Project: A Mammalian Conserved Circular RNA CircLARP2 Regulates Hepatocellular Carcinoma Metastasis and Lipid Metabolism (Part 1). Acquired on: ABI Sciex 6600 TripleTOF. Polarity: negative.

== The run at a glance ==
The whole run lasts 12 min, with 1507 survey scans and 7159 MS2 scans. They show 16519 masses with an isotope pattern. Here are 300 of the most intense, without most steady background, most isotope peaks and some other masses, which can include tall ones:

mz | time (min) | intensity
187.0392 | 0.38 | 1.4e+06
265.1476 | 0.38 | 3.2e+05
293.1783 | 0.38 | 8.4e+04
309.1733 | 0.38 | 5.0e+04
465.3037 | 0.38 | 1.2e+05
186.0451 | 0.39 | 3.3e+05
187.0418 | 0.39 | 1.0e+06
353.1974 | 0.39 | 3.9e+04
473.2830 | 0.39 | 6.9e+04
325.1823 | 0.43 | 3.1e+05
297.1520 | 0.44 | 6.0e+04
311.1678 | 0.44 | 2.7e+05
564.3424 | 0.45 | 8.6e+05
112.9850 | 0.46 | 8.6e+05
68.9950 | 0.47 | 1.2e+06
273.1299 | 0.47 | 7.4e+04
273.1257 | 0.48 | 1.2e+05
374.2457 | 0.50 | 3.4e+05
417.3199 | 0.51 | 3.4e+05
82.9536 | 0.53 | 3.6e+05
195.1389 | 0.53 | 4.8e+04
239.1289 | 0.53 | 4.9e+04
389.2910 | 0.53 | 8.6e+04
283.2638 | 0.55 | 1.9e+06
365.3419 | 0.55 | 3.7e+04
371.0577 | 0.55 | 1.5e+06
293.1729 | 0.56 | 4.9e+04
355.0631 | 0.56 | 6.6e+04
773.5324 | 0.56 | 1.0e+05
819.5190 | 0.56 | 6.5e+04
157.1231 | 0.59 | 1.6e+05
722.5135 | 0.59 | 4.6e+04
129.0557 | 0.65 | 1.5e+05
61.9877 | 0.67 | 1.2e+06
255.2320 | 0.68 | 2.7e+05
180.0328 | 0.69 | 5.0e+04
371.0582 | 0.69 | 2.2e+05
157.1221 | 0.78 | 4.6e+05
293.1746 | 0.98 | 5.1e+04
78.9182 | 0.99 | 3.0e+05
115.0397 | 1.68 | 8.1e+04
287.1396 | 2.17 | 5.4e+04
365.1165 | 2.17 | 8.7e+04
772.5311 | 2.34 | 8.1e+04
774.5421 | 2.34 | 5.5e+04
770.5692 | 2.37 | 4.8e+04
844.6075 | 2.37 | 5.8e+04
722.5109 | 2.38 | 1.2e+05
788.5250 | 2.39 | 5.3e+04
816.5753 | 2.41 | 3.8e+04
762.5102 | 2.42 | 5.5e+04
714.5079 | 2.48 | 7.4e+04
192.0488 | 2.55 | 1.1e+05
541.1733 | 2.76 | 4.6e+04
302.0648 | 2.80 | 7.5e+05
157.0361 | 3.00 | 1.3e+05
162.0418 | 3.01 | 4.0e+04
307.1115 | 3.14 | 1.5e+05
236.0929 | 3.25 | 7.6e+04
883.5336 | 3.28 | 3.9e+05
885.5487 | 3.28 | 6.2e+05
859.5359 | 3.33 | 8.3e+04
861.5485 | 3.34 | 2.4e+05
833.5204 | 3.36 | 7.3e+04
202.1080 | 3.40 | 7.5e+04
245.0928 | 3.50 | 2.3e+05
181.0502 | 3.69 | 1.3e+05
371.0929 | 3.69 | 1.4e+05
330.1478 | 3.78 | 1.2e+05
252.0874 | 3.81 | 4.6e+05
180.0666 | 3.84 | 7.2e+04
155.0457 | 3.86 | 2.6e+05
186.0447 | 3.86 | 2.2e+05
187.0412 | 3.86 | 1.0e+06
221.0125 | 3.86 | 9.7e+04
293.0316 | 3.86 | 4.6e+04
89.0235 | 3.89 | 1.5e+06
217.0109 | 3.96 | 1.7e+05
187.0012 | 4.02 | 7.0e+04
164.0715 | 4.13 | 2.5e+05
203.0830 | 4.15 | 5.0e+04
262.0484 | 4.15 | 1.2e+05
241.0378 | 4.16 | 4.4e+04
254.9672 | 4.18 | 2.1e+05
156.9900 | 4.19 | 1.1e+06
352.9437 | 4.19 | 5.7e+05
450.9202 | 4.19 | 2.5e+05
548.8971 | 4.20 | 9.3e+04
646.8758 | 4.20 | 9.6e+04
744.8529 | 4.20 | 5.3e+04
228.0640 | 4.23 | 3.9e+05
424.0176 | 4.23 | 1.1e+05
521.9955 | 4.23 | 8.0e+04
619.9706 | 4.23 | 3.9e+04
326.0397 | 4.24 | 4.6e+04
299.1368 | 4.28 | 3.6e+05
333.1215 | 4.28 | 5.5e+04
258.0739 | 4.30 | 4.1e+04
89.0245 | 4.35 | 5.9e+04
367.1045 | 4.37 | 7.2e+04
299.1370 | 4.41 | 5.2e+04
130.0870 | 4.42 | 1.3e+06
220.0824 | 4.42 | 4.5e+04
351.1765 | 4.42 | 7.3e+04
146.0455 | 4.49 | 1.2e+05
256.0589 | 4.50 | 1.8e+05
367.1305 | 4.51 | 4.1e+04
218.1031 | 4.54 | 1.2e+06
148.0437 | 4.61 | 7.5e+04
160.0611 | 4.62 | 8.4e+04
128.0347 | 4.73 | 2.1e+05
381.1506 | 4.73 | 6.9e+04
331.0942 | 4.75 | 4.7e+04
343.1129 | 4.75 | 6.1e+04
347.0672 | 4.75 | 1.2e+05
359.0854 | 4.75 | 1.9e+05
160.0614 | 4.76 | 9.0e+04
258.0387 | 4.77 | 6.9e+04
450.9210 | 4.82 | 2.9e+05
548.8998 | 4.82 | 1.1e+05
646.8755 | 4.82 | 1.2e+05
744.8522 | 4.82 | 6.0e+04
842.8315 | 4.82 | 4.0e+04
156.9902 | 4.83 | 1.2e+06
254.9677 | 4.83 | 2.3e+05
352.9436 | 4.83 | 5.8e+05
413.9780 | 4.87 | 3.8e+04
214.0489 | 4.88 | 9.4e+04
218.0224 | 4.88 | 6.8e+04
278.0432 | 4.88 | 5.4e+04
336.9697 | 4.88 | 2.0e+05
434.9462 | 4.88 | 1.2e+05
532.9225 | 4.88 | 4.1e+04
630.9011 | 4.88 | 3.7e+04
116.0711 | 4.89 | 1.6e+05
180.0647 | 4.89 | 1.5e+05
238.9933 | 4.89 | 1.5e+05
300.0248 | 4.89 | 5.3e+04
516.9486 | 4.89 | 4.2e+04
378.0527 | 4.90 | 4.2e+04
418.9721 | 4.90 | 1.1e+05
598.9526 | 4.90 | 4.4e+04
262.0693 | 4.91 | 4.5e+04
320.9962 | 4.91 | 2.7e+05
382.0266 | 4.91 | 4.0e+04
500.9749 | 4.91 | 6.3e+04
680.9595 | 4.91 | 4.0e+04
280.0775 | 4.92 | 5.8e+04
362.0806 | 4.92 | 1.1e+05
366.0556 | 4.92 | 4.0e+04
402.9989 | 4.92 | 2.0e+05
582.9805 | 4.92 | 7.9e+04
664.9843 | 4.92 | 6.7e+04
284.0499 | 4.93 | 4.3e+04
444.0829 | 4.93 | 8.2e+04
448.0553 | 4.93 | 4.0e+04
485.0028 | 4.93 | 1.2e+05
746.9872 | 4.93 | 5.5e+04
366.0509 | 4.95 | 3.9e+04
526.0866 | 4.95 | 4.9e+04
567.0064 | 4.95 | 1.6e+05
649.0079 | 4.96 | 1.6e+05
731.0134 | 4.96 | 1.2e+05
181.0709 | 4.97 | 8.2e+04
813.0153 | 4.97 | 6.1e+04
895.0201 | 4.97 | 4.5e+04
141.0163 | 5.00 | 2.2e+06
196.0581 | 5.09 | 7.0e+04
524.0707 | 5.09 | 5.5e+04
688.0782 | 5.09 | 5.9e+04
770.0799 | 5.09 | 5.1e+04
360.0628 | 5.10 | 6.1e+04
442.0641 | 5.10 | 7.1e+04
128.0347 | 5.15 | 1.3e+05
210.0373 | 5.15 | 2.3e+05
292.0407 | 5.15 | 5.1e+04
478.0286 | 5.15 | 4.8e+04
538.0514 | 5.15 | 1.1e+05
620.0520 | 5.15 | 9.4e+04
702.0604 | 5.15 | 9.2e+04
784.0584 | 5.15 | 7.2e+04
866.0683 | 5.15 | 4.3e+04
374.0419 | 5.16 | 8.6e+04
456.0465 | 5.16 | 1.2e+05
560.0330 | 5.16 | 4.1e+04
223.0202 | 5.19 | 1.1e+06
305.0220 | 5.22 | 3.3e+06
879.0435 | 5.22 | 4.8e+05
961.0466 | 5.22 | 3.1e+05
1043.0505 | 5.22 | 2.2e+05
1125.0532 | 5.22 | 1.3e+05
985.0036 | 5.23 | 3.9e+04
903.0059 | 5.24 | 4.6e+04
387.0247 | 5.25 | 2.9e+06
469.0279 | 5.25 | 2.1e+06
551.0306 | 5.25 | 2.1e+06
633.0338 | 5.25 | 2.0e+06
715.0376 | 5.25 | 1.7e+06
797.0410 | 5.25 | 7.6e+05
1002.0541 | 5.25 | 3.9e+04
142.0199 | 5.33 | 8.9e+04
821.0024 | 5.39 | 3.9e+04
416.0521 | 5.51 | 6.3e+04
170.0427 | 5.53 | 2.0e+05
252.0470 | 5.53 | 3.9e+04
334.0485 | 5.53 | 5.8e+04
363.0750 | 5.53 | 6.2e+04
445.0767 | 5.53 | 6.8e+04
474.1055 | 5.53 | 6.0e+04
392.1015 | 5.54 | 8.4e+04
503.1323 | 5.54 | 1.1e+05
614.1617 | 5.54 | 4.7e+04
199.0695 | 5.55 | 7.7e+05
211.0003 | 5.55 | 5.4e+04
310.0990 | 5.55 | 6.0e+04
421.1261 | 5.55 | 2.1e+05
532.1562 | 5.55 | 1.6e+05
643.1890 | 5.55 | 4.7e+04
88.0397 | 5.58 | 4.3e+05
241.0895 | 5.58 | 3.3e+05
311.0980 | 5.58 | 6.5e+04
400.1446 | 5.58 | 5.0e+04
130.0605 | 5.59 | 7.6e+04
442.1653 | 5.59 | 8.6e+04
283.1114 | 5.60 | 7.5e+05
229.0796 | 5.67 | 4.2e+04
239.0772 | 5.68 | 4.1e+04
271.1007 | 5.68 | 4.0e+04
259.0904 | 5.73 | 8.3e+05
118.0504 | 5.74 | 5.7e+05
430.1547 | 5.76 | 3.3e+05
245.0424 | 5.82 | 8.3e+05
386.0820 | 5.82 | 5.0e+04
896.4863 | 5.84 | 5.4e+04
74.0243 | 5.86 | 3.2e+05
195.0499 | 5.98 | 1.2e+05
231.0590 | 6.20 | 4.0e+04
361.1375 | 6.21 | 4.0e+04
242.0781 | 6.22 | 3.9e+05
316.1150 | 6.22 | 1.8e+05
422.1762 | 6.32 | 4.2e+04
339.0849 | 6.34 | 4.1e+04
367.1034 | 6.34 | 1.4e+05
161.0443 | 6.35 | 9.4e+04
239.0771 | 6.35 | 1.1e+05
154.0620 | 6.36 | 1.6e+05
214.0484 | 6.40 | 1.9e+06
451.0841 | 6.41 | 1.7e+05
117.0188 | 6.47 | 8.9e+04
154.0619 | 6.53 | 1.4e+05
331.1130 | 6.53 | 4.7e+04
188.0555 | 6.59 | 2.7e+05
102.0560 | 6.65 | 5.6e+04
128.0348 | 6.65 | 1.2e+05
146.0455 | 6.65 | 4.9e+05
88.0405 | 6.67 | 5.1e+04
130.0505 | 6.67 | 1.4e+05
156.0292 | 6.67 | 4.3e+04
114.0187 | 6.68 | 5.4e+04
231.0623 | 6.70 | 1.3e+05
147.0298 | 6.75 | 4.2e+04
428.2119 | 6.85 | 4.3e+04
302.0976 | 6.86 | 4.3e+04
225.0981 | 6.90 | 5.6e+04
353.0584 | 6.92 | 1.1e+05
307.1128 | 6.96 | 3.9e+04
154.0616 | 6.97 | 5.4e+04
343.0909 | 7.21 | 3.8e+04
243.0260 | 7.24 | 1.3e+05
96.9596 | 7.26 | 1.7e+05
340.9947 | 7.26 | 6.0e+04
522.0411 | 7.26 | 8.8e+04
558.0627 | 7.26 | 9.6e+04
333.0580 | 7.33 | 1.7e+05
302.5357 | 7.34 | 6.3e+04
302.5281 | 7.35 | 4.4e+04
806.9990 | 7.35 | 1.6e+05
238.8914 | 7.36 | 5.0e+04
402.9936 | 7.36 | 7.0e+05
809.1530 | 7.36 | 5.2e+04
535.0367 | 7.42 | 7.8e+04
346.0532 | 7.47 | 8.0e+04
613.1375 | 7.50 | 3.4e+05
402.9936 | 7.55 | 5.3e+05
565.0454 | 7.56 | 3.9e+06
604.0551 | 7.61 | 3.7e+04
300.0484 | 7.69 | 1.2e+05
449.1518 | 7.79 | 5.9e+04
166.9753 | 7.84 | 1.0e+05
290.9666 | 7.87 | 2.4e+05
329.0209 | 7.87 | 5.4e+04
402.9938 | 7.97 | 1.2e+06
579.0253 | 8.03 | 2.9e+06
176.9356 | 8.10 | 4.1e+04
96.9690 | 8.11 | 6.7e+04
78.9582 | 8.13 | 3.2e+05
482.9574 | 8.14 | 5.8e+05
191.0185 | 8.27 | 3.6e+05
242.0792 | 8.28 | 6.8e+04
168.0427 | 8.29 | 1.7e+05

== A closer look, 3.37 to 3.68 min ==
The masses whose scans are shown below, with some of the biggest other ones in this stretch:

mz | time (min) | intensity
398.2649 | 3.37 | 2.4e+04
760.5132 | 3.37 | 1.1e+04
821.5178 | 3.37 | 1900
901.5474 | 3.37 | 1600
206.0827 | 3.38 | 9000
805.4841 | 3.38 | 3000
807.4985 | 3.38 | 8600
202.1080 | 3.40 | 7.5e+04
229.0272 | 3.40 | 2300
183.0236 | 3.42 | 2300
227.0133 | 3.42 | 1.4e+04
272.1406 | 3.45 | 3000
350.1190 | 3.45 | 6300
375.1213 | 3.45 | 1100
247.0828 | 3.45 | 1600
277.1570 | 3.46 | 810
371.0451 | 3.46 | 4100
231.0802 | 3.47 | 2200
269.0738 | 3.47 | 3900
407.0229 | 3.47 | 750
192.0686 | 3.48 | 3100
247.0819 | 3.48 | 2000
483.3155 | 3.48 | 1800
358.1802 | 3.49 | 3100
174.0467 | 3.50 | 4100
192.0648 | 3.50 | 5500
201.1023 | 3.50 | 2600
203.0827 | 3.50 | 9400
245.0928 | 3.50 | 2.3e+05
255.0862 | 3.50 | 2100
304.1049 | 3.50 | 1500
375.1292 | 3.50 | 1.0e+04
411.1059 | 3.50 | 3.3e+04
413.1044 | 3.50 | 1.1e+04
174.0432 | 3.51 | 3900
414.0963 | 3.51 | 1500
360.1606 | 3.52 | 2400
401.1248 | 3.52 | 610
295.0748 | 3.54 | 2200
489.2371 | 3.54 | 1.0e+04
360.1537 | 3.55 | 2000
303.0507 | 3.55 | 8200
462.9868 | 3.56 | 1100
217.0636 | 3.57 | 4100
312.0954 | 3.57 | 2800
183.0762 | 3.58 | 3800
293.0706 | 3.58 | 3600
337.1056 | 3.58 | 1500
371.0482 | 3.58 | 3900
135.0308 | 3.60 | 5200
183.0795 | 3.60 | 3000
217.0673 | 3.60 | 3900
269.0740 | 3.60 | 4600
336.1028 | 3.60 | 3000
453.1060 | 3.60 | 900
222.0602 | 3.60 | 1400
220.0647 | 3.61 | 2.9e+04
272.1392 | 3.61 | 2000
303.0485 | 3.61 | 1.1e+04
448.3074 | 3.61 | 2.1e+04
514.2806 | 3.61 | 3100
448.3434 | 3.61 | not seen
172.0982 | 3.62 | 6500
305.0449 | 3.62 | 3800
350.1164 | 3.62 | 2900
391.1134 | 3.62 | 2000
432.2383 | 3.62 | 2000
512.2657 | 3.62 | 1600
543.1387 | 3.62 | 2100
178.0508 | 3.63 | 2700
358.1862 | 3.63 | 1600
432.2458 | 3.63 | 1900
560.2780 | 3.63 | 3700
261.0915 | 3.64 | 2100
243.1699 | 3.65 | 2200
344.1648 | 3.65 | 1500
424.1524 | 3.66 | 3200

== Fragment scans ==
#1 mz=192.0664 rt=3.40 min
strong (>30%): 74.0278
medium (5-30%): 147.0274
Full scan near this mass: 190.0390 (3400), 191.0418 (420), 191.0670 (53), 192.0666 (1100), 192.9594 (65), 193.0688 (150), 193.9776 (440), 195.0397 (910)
The ion is C10H10NO3-. A better scan would help confirm this. Much of the strong signal is not assigned to this ion.

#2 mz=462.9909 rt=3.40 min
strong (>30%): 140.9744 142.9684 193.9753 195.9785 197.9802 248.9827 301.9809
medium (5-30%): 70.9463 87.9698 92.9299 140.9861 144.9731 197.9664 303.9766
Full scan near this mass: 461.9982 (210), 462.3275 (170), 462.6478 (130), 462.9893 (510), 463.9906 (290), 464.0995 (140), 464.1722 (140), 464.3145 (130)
Reads as inorganic or metal-containing ion. Estimated probability 0.65. The spectrum may be mixed.

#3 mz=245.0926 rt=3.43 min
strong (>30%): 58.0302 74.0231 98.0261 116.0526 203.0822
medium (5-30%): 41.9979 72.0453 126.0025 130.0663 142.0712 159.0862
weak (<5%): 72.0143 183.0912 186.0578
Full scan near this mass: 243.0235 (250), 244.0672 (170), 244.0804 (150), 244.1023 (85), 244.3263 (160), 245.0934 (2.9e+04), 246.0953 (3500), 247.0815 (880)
[M-H]-, C13H14N2O3, CC(O)=NC(Cc1c[nH]c2ccccc12)C(=O)O, N-Acetyltryptophan [level 2]. Class: Organic acids and derivatives > Carboxylic acids and derivatives.
Assigned peaks:
- 203.0822 = C11H11N2O2- (loss of C2H2O)
- 183.0912 = C12H11N2- (loss of CH2O3)
- 130.0663 = C9H8N- from *Cc1c[nH]c2ccccc12
- 74.0231 = C2H4NO2- glycinate
- 72.0453 = C3H6NO-
- 58.0302 = C2H4NO-
- 41.9979 = CNO-

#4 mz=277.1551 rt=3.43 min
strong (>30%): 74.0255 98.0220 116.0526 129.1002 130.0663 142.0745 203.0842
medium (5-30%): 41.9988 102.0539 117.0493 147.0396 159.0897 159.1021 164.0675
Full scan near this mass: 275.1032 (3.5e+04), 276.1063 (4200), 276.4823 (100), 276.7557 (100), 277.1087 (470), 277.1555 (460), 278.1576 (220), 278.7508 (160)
By mass alone: 130.0663 C9H8N-, 74.0255 C2H4NO2-. No confident formula. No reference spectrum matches. The spectrum may be mixed.

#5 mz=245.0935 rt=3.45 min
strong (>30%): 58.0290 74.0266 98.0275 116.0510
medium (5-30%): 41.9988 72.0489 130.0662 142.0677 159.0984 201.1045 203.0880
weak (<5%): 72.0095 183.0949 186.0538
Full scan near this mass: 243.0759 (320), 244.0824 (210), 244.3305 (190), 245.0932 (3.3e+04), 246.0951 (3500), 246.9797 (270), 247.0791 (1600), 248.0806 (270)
C13H14N2O3, seen as [M-H]-. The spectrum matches N-Acetyltryptophan, CC(O)=NC(Cc1c[nH]c2ccccc12)C(=O)O (MSI level 2). Belongs to Organic acids and derivatives > Carboxylic acids and derivatives.
Assigned peaks:
- 186.0538 = C11H8NO2- from *C(Cc1c[nH]c2ccccc12)C(=O)O
- 130.0662 = C9H8N- from *Cc1c[nH]c2ccccc12
- 116.0510 = C8H6N- from *c1c[nH]c2ccccc12
- 72.0095 = C2H2NO2-
- 58.0290 = C2H4NO-
- 41.9988 = CNO-

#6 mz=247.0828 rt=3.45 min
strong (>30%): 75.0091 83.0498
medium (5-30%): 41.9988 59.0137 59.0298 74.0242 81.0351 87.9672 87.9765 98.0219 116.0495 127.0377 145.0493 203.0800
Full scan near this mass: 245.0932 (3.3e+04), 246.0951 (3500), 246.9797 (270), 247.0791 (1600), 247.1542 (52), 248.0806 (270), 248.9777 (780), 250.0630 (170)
Ranked ion formulas (unconfirmed): C11H11N4O3-, score 0.73. The first would be C11H12N4O3 as [M-H]-. If C11H11N4O3-: fragments: 116.0495 C8H6N-, 83.0498 C5H7O-, 81.0351 C5H5O-, 75.0091 C2H3O3-, 74.0242 C2H4NO2-, 59.0137 C2H3O2-, 41.9988 CNO-. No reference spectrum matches.

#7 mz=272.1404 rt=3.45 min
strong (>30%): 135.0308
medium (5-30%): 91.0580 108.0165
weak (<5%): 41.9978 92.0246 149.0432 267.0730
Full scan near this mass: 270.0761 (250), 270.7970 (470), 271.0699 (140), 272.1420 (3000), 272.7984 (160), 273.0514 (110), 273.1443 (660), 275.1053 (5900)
Ranked ion formulas (unconfirmed): C15H18N3O2-, score 0.88. The first would be C15H19N3O2 as [M-H]-. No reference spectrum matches.

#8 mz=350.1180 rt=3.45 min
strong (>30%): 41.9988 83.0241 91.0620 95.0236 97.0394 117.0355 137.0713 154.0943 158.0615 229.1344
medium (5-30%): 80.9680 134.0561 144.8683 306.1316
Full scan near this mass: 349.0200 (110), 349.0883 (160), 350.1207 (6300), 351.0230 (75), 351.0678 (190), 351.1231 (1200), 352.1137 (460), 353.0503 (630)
Ranked ion formulas (unconfirmed): C16H20N3O4S-, score 0.83. The first would be C16H21N3O4S as [M-H]-. If C16H20N3O4S-: fragments: 229.1344 C14H17N2O-, 158.0615 C10H8NO-, 137.0713 C7H9N2O-, 134.0561 C3H8N3O3-, 117.0355 C8H5O-, 97.0394 C4H5N2O-, 95.0236 C4H3N2O-, 83.0241 C3H3N2O-, 41.9988 CNO-. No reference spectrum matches.

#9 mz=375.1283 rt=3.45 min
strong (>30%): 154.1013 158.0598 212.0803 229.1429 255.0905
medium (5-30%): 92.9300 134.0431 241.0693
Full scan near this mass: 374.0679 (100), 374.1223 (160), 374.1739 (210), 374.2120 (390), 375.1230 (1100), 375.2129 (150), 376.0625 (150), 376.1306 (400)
Tentatively Riboflavin, Cc1cc2nc3c(=O)[nH]c(=O)nc-3n(CC(O)C(O)C(O)CO)c2cc1C (C17H20N4O6, [M-H]-). Estimated probability 0.65. Class: Pteridines and derivatives.
Possible structures for C17H20N4O6 [M-H]- (probability):
- Riboflavin, Cc1cc2nc3c(=O)[nH]c(=O)nc-3n(CC(O)C(O)C(O)CO)c2cc1C 0.65
- Cc1ccc2c(nc3c(=O)[nH]c(=O)nc-3n2CC(O)C(O)C(O)CO)c1C 0.06
- something else 0.29
Assigned peaks:
- 229.1429 = C13H17N4-
- 212.0803 = C12H10N3O-
- 158.0598 = C10H8NO-

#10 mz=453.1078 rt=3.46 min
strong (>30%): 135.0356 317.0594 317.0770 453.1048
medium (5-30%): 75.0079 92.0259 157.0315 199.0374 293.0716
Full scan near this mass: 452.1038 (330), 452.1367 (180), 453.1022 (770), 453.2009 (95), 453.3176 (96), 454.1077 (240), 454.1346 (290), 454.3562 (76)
By mass alone: 75.0079 C2H3O3-. Ranked ion formulas (unconfirmed): C18H21N4O8S-, score 0.21. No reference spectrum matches.

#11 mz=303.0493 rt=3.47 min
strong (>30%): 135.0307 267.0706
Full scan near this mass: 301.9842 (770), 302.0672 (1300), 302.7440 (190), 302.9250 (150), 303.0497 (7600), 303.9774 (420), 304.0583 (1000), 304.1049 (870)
[M+Cl]- of C10H12N4O5, probably Inosine, O=c1nc[nH]c2c1ncn2C1OC(CO)C(O)C1O. Estimated probability 0.78.
Possible structures for C10H12N4O5 [M+Cl]- (probability):
- Inosine, O=c1nc[nH]c2c1ncn2C1OC(CO)C(O)C1O 0.78
- something else 0.22
Assigned peaks:
- 267.0706 = C10H11N4O5- (loss of HCl)

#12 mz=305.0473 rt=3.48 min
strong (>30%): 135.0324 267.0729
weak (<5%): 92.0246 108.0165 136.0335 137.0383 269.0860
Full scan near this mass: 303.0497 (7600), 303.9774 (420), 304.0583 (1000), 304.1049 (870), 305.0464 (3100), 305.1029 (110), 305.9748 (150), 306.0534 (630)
Tentatively Inosine, O=c1nc[nH]c2c1ncn2C1OC(CO)C(O)C1O (C10H12N4O5, [M+Cl]-). What was isolated is the M+2 isotope of that ion. Estimated probability 0.64.

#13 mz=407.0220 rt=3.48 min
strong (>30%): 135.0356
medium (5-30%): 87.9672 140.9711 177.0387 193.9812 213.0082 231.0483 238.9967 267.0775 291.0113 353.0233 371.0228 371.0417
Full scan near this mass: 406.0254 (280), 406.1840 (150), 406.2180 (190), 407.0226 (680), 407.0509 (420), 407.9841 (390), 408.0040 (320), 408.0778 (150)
Ranked ion formulas (unconfirmed): C13H15N2O9S2-, score 0.62. The first would be C13H16N2O9S2 as [M-H]-. If C13H15N2O9S2-: fragment formulas: 267.0775 C12H15N2O3S-, 213.0082 C5H9O7S-. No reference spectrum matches. The spectrum may be mixed.

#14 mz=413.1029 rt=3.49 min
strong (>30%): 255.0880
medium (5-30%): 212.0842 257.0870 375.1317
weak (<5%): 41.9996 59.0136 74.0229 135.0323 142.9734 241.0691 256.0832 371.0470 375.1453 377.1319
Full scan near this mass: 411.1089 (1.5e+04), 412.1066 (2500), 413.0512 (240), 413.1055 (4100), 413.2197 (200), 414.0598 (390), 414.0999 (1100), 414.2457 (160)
Tentatively Riboflavin, Cc1cc2nc3c(=O)[nH]c(=O)nc-3n(CC(O)C(O)C(O)CO)c2cc1C (C17H20N4O6, [M+Cl]-). What was isolated is the M+2 isotope of that ion. Estimated probability 0.51.

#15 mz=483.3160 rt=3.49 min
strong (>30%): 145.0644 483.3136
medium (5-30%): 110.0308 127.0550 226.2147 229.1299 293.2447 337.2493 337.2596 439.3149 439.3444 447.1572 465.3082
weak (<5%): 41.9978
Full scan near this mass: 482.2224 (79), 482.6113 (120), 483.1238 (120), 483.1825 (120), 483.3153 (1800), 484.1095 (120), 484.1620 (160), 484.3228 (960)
Mass differences fit C6H10O4 to 337.2596. By mass alone: 127.0550 C10H7-. No confident formula. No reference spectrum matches.

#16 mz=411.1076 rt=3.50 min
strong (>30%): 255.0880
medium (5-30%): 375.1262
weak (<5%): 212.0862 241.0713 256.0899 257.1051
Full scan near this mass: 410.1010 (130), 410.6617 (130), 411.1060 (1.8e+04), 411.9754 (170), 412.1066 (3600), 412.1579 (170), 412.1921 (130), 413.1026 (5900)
[M+Cl]- of C17H20N4O6, probably Riboflavin, Cc1cc2nc3c(=O)[nH]c(=O)nc-3n(CC(O)C(O)C(O)CO)c2cc1C. Estimated probability 0.75. Class: Pteridines and derivatives.
Possible structures for C17H20N4O6 [M+Cl]- (probability):
- Riboflavin, Cc1cc2nc3c(=O)[nH]c(=O)nc-3n(CC(O)C(O)C(O)CO)c2cc1C 0.75
- Cc1cc2nc(-c3nnco3)c(=O)n(CC(O)C(O)C(O)CO)c2cc1C 0.07
- Cc1cc(CC(O)C(O)C(O)CO)c2nc3[nH]c(=O)[nH]c(=O)c3nc2c1C 0.05
- Cc1cc2nc3[nH]c(=O)n(CC(O)C(O)C(O)CO)c(=O)c3nc2cc1C 0.05
- Cc1cccc2c1nc1c(=O)n(C)c(=O)nc-1n2CC(O)C(O)C(O)CO 0.04
- something else 0.04
Assigned peaks:
- 375.1262 = C17H19N4O6- (loss of HCl)
- 212.0862 = C5H14N3O6-

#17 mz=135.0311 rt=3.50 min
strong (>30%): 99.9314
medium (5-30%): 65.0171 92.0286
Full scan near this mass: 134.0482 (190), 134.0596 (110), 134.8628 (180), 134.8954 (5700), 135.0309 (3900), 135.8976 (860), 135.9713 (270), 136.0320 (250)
Elutes with scan 11, which has this ion among its fragments, so it may be a piece formed before the scan. From this scan alone: Best ion formula, uncertain: C5H3N4O-. A better scan would help confirm this. Much of the strong signal is not assigned to this ion. The spectrum may be mixed.

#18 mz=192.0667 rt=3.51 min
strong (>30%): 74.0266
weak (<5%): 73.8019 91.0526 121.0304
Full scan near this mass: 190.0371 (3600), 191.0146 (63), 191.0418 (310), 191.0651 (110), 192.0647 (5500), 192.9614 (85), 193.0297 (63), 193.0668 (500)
Best ion formula, uncertain: C10H10NO3-. Possibly formed in the source. Much of the strong signal is not assigned to this ion.

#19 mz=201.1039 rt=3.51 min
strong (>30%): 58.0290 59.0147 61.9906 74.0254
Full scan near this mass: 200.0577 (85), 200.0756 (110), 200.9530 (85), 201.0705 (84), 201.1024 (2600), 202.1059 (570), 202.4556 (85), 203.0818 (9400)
The ion is C12H13N2O-. A better scan would help confirm this. Much of the strong signal is not assigned to this ion.

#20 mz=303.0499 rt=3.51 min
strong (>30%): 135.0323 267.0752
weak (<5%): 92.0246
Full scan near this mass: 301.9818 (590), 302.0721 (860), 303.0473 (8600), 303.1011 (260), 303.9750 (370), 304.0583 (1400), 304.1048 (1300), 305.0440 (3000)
[M+Cl]- of C10H12N4O5, probably Inosine, O=c1nc[nH]c2c1ncn2C1OC(CO)C(O)C1O. Estimated probability 0.78.
Possible structures for C10H12N4O5 [M+Cl]- (probability):
- Inosine, O=c1nc[nH]c2c1ncn2C1OC(CO)C(O)C1O 0.78
- something else 0.22
Assigned peaks:
- 135.0323 = C4H8ClN2O-

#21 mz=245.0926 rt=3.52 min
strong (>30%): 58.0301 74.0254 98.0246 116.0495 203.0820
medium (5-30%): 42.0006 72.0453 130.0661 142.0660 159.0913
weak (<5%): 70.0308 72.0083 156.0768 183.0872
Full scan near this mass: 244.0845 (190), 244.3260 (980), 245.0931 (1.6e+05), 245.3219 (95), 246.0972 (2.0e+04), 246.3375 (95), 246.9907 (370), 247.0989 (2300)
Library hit: N-Acetyltryptophan; C13H14N2O3; [M-H]-; c1cccc2c(CC(N=C(C)O)C(=O)O)c[nH]c12. Belongs to Organic acids and derivatives / Carboxylic acids and derivatives.
Assigned peaks:
- 203.0820 = C11H11N2O2- (loss of C2H2O)
- 159.0913 = C10H11N2- (loss of C3H2O3)
- 142.0660 = C10H8N-
- 130.0661 = C9H8N- from *Cc1c[nH]c2ccccc12
- 116.0495 = C8H6N- from *c1c[nH]c2ccccc12
- 98.0246 = C4H4NO2-
- 74.0254 = C2H4NO2- glycinate
- 72.0453 = C3H6NO-
- 72.0083 = C2H2NO2-
- 70.0308 = C3H4NO-
- 58.0301 = C2H4NO-

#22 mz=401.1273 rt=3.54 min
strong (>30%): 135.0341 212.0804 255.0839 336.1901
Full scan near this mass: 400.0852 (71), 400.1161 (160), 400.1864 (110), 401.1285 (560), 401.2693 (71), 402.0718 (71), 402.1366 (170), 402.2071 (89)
Best ion formula, uncertain: C21H21O8-. Another ion of the same compound would help confirm this. Much of the strong signal is not assigned to this ion.

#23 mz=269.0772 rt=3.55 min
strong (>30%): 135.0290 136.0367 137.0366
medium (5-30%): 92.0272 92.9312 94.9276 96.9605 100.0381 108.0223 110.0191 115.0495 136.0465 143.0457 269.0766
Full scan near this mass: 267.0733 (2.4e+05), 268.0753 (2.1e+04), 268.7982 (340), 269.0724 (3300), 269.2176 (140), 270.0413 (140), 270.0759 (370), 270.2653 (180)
Ranked ion formulas (unconfirmed): C11H13N2O6-, score 0.88. The first would be C11H14N2O6 as [M-H]-. If C11H13N2O6-: fragments: 143.0457 C5H7N2O3-, 137.0366 C6H5N2O2-, 135.0290 C4H7O5-, 115.0495 C4H7N2O2-. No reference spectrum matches.

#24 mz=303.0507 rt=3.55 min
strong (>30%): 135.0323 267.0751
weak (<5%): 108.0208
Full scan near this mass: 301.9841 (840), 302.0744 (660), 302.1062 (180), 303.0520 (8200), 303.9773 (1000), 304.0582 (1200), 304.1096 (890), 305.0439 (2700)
[M+Cl]- of C10H12N4O5, probably Inosine, O=c1nc[nH]c2c1ncn2C1OC(CO)C(O)C1O. Estimated probability 0.78.
Possible structures for C10H12N4O5 [M+Cl]- (probability):
- Inosine, O=c1nc[nH]c2c1ncn2C1OC(CO)C(O)C1O 0.78
- something else 0.22
Assigned peaks:
- 135.0323 = C4H8ClN2O-

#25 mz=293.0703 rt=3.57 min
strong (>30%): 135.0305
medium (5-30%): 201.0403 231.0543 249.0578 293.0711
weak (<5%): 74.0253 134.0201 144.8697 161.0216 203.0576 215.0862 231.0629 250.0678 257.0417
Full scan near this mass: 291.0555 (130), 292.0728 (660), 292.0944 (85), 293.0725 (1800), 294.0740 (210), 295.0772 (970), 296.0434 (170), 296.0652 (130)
Ranked ion formulas (unconfirmed): C12H13N4O3S-, score 0.45. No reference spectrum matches.

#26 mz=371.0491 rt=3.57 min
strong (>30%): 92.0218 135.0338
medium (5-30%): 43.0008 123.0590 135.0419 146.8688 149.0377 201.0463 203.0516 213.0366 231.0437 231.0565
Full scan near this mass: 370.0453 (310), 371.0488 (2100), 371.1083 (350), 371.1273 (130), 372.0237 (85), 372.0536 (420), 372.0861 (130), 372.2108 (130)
Ranked ion formulas (unconfirmed): C13H15N4O5S2-, score 0.27. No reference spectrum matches.

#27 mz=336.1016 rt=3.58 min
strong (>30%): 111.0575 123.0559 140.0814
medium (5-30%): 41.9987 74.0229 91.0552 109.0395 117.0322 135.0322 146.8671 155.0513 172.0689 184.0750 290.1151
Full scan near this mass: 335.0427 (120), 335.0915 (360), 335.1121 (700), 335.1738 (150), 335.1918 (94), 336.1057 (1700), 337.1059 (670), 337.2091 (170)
By mass alone: 91.0552 C7H7-. No confident formula. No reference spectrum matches.

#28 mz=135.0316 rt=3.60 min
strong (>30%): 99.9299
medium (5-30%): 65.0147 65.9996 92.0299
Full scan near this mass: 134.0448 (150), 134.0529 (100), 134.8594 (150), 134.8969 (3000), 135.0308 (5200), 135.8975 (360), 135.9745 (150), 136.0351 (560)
Appears at about the same time as scan 11, which has this ion among its fragments, so it may be a piece broken off in the ion source. Without that clue: Best ion formula, uncertain: C5H3N4O-. A better scan would help confirm this. Much of the strong signal is not assigned to this ion.

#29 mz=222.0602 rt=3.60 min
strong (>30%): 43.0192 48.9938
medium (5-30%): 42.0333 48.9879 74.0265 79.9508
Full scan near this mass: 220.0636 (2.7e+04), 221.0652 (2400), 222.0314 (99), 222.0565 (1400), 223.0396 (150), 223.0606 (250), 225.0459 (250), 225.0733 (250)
By mass alone: 43.0192 C2H3O-, 42.0333 C2H4N-. Ranked ion formulas (unconfirmed): C7H12NO7-, score 0.36. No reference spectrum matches.

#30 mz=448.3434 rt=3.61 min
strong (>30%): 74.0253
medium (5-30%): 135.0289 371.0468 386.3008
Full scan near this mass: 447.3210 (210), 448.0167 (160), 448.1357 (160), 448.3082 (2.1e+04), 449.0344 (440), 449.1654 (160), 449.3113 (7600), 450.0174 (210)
Best ion formula, uncertain: C27H46NO4-. Estimated probability 0.52.
Assigned peaks:
- 74.0253 = C2H4NO2-

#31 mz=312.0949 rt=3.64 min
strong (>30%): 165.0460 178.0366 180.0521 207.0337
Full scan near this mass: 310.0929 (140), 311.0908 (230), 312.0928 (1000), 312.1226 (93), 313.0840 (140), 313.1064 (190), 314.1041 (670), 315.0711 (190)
The ion is C11H14N5O6-. A better scan would help confirm this.

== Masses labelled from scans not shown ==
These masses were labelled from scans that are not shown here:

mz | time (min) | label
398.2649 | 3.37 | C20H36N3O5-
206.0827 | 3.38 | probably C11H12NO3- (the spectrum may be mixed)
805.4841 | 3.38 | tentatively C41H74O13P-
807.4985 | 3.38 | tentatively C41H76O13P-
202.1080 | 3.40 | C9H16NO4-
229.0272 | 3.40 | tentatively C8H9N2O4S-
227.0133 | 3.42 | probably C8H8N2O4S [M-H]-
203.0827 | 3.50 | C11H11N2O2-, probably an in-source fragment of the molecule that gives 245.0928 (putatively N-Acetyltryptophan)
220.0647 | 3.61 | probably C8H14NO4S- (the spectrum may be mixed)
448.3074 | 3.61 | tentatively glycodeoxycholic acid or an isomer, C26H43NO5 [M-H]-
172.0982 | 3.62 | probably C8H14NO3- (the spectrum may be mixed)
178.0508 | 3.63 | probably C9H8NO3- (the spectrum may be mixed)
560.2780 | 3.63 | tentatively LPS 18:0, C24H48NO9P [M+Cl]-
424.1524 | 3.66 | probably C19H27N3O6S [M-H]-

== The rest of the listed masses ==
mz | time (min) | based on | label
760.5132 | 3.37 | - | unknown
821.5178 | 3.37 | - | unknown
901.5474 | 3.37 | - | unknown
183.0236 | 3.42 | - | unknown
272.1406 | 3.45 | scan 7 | unknown
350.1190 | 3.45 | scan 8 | unknown
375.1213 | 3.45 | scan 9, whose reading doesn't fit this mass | unknown
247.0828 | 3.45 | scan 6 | unknown
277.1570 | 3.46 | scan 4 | unknown
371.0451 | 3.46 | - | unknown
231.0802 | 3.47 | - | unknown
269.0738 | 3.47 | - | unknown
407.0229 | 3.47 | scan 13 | unknown
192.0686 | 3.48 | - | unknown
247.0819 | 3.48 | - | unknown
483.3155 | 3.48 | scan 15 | unknown
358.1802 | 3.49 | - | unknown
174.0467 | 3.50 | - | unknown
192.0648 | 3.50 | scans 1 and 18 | probably C10H10NO3- (the spectrum may be mixed)
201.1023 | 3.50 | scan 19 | probably C12H13N2O- (the spectrum may be mixed)
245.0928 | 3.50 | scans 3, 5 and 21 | putatively N-Acetyltryptophan, C13H14N2O3 [M-H]-
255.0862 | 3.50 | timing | probably an in-source fragment of the molecule that gives 411.1059 (likely Riboflavin)
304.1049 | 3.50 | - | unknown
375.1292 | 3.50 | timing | probably [M-H]- of the molecule that gives 411.1059 (likely Riboflavin)
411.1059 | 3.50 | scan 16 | likely Riboflavin, C17H20N4O6 [M+Cl]-
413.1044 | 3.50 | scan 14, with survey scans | probably an isotope peak of 411.1059
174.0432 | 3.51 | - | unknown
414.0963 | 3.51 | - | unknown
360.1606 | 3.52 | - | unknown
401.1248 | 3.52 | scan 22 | tentatively C21H21O8- (the spectrum may be mixed)
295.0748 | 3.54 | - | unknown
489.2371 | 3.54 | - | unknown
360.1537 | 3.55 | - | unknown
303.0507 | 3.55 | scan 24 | likely Inosine, C10H12N4O5 [M+Cl]-
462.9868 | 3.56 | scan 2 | probably an inorganic or metal-containing ion
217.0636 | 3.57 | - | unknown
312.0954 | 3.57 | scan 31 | probably C11H14N5O6-
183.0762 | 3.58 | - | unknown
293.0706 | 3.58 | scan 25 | unknown
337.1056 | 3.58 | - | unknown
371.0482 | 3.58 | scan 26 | unknown
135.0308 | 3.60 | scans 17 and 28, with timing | C5H3N4O-, probably an in-source fragment of the molecule that gives 303.0485 (likely Inosine)
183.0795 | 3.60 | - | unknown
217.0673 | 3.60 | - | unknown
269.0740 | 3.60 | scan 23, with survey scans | probably an isotope peak of 267.0729
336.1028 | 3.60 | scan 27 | unknown
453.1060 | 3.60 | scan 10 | unknown
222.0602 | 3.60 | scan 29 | unknown
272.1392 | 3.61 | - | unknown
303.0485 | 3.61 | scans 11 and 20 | likely Inosine, C10H12N4O5 [M+Cl]-
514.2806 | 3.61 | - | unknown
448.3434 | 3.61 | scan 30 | tentatively C27H46NO4- (not in the survey scan, so doubtful)
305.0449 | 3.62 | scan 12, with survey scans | probably an isotope peak of 303.0485
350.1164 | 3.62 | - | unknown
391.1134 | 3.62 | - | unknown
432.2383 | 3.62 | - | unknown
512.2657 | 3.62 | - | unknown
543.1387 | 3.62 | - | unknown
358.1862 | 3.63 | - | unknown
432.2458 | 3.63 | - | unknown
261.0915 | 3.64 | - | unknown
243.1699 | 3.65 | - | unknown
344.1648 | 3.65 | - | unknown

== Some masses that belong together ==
- At 3.50 min, 2 masses probably come from one molecule, putatively N-Acetyltryptophan (C13H14N2O3): 245.0928 [M-H]- and 203.0827 fragment.
- At 3.50 min, 3 masses probably come from one molecule, likely Riboflavin (C17H20N4O6): 411.1059 [M+Cl]-, 375.1292 [M-H]- and 255.0862 fragment.
- At 3.61 min, 2 masses probably come from one molecule, likely Inosine (C10H12N4O5): 303.0485 [M+Cl]- and 135.0308 fragment.